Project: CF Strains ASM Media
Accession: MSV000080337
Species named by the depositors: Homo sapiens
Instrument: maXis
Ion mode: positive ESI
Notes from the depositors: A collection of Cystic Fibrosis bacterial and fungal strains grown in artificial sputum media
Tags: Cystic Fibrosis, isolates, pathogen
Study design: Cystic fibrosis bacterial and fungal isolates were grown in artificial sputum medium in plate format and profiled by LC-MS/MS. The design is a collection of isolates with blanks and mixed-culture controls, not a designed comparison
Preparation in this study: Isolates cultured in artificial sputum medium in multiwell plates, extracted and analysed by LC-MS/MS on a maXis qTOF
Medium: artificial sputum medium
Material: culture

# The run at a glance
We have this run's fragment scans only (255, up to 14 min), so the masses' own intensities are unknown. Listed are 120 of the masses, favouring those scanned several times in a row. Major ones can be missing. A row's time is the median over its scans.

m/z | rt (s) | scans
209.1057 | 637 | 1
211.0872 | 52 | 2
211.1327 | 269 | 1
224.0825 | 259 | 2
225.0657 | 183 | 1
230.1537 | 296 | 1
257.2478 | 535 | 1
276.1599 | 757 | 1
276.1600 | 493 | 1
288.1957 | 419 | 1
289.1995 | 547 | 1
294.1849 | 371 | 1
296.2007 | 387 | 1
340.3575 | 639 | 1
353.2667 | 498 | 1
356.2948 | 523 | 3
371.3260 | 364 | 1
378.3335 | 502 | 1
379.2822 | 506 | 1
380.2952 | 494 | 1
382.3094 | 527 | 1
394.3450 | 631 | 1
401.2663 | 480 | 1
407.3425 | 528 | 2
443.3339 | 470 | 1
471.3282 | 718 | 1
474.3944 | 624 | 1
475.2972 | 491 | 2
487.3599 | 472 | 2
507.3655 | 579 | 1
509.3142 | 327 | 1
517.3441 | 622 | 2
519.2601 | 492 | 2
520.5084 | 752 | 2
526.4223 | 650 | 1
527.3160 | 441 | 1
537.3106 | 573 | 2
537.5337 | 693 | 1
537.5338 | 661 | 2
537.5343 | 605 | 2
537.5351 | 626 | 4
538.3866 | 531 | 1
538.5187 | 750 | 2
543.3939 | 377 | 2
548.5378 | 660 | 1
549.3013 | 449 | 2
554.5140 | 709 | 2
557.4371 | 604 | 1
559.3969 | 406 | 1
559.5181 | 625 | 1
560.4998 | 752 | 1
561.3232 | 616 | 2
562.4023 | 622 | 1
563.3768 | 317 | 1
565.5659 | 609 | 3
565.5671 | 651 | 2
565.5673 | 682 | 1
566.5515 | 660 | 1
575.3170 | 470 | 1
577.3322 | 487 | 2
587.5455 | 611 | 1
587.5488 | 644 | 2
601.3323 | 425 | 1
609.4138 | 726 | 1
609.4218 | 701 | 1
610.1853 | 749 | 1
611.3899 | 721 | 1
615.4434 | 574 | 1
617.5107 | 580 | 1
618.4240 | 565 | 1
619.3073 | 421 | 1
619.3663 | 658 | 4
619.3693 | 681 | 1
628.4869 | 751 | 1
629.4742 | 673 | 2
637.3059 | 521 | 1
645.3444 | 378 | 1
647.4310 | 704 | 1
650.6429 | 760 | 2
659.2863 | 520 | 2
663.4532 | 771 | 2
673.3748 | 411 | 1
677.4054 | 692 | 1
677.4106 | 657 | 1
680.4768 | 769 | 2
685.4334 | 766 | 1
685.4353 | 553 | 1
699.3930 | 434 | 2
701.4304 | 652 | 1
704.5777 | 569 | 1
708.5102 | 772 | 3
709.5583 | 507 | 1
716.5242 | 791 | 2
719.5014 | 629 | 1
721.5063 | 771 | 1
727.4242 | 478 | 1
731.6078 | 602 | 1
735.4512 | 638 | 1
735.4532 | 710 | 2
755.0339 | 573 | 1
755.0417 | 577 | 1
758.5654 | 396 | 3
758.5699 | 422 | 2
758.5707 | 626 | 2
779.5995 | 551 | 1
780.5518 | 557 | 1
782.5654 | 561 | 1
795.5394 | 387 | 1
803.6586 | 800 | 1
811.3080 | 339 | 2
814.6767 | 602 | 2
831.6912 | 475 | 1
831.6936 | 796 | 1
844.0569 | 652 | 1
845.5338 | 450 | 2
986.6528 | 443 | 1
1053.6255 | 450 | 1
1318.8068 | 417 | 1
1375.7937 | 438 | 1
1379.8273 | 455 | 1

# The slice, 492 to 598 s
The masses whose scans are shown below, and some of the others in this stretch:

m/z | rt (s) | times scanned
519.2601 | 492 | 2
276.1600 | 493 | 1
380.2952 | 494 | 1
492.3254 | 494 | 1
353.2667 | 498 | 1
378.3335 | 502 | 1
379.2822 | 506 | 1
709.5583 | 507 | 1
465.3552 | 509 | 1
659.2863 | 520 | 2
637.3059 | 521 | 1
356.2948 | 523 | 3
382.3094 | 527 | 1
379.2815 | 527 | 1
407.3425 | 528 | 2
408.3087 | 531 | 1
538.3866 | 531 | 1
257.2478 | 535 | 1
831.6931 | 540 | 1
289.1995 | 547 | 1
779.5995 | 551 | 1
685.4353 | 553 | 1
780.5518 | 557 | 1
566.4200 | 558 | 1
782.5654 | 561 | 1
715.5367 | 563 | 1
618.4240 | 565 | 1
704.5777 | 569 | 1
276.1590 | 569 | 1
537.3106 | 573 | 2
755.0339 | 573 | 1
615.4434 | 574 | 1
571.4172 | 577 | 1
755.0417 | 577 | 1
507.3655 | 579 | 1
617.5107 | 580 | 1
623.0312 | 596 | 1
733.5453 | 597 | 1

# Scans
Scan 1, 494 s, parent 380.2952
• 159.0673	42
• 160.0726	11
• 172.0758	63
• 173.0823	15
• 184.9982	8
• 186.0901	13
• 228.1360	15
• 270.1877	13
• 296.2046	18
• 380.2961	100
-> Best ion formula, uncertain: C26H38NO+.
Peaks: 172.0758: C11H10NO+ | 186.0901: C12H12NO+ | 380.2961: C26H38NO+ (precursor)

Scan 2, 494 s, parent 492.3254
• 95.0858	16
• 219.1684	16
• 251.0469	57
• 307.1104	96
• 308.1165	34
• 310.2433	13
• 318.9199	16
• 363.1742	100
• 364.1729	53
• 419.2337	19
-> Best ion formula, uncertain: C28H47NO4P+. Another ion of the same compound would help confirm this.
Peaks: 95.0858: C7H11+ | 251.0469: C12H12O4P+ | 307.1104: C16H20O4P+ | 363.1742: C20H28O4P+ | 419.2337: C24H36O4P+

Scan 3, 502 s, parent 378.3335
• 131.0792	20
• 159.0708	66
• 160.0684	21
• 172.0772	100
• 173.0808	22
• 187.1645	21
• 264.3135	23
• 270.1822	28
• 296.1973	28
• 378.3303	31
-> No annotation.

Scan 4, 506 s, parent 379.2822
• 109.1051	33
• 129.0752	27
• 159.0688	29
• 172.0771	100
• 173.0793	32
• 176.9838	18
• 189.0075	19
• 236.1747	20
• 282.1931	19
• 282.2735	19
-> Ion formula C21H40NaO4+; adduct and structure open. Another ion of the same compound would help confirm this. Much of the strong signal is not assigned to this ion.

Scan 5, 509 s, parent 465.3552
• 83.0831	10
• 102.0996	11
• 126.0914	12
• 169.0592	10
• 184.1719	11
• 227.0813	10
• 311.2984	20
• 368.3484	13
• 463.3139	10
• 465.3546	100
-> No confident match or formula.

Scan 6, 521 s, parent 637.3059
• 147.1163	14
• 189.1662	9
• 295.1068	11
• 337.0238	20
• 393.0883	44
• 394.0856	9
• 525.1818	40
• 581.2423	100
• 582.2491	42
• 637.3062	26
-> Best ion formula, uncertain: C33H51O8P2+.
Peaks: 147.1163: C11H15+ | 295.1068: C8H25O7P2+ | 393.0883: C15H23O8P2+ | 525.1818: C25H35O8P2+ | 581.2423: C29H43O8P2+ | 637.3062: C33H51O8P2+ (precursor)
Ranked candidates for C33H50O8P2 [M+H]+: CC(C)(C)c1ccc(OP2(=O)OCC3(CO2)COP(=O)(Oc2ccc(C(C)(C)C)cc2C(C)(C)C)OC3)c(C(C)(C)C)c1 (47%) | other (53%)

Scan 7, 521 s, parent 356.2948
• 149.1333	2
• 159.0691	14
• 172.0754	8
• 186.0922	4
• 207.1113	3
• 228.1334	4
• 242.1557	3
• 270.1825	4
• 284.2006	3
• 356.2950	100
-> Best ion formula, uncertain: C24H38NO+.

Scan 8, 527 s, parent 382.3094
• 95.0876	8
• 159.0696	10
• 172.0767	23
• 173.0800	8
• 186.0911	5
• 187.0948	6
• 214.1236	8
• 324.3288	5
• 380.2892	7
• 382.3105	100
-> Best ion formula, uncertain: C26H40NO+.

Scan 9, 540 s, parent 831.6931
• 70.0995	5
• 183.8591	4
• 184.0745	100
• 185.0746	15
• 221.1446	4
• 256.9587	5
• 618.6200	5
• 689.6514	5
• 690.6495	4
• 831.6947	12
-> Ion C47H96N2O7P+, likely [M+H]+ of C47H95N2O7P; structure open.
Peaks: 618.6200: C41H80NO2+ | 831.6947: C47H96N2O7P+ (precursor)

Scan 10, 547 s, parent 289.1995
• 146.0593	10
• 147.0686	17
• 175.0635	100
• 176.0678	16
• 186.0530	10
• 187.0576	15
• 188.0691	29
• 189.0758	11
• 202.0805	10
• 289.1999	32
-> Best ion formula, uncertain: C18H26NO2+. The selected precursor is its M+1 isotope peak.

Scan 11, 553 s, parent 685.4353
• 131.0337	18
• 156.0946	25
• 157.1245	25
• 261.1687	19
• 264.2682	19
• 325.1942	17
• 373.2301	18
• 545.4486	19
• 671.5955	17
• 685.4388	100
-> Ion formula C42H63NaO4P+; adduct and structure open. Another ion of the same compound would help confirm this. Much of the strong signal is not assigned to this ion.

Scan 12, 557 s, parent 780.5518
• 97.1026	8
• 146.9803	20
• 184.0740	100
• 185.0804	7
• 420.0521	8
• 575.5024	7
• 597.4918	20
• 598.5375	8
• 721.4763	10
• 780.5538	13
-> Probably PC 36:5, C44H78NO8P, as [M+H]+.
Peaks: 97.1026: C7H13+ | 184.0740: C5H15NO4P+ | 185.0804: C9H13O4+ | 575.5024: C37H67O4+ | 721.4763: C41H70O8P+ | 780.5538: C44H79NO8P+ (precursor)

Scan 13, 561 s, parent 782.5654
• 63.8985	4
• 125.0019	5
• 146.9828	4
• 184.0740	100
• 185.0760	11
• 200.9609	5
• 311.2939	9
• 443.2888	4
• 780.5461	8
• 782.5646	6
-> Ion C44H81NO8P+, likely [M+H]+ of C44H80NO8P; structure open. Class: Glycerophospholipids.
Peaks: 184.0740: C5H15NO4P+ | 311.2939: C20H39O2+ | 782.5646: C44H81NO8P+ (precursor)

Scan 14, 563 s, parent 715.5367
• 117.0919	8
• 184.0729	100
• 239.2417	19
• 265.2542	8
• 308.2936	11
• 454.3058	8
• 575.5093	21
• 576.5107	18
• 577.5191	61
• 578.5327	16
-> Fragments with one fitting formula: 117.0919 C6H13O2+.

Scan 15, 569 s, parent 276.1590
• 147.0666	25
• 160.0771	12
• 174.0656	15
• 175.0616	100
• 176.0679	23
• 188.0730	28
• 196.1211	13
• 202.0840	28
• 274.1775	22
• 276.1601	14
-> Ion C16H22NO3+, likely [M+H]+ of C16H21NO3; structure open.

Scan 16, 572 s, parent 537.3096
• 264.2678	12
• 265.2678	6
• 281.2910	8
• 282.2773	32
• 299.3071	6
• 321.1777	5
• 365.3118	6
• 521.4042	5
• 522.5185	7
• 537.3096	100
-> Best ion formula, uncertain: C33H42N2NaO3+. Another ion of the same compound would help confirm this.

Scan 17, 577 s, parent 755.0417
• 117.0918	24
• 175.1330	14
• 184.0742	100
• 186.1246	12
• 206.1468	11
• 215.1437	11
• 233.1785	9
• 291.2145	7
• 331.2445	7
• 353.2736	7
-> Fragments with one fitting formula: 117.0918 C6H13O2+.

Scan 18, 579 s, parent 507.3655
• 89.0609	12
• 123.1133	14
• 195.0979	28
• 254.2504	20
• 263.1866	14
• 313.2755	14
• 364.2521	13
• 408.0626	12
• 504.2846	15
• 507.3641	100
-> Best ion formula, uncertain: C28H52NaO6+. The call may need more than this one scan.

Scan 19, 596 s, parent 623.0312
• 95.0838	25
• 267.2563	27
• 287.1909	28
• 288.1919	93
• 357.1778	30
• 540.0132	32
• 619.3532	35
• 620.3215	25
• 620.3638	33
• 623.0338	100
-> Unassigned.

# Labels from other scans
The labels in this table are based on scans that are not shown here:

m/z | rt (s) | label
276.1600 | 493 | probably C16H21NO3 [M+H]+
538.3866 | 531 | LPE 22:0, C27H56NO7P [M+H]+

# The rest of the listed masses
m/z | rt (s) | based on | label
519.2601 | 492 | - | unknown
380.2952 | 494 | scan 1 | tentatively C26H38NO+
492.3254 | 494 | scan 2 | tentatively C28H47NO4P+
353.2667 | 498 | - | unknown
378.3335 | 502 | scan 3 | unknown
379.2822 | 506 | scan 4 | probably C21H40NaO4+ (the spectrum may be mixed)
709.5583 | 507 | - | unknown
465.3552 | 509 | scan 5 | unknown
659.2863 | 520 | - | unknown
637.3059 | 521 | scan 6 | tentatively C33H51O8P2+
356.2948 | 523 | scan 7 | tentatively C24H38NO+
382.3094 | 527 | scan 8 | tentatively C26H40NO+
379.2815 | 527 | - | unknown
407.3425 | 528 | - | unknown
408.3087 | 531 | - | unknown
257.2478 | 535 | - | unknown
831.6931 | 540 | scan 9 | probably C47H95N2O7P [M+H]+
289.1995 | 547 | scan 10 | perhaps an isotope peak of C18H26NO2+
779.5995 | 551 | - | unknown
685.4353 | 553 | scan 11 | probably C42H63NaO4P+ (the spectrum may be mixed)
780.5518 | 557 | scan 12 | likely PC 36:5, C44H78NO8P [M+H]+
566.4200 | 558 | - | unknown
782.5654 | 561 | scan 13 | probably C44H80NO8P [M+H]+
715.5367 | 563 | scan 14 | unknown
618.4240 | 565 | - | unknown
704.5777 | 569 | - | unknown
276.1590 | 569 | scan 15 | probably C16H21NO3 [M+H]+
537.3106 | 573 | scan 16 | tentatively C33H42N2NaO3+
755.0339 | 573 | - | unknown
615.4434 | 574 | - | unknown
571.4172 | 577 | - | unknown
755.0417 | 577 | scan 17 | unknown
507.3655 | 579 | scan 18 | tentatively C28H52NaO6+
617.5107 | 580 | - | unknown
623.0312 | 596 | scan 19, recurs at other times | unknown (perhaps background, or a peak's tail)
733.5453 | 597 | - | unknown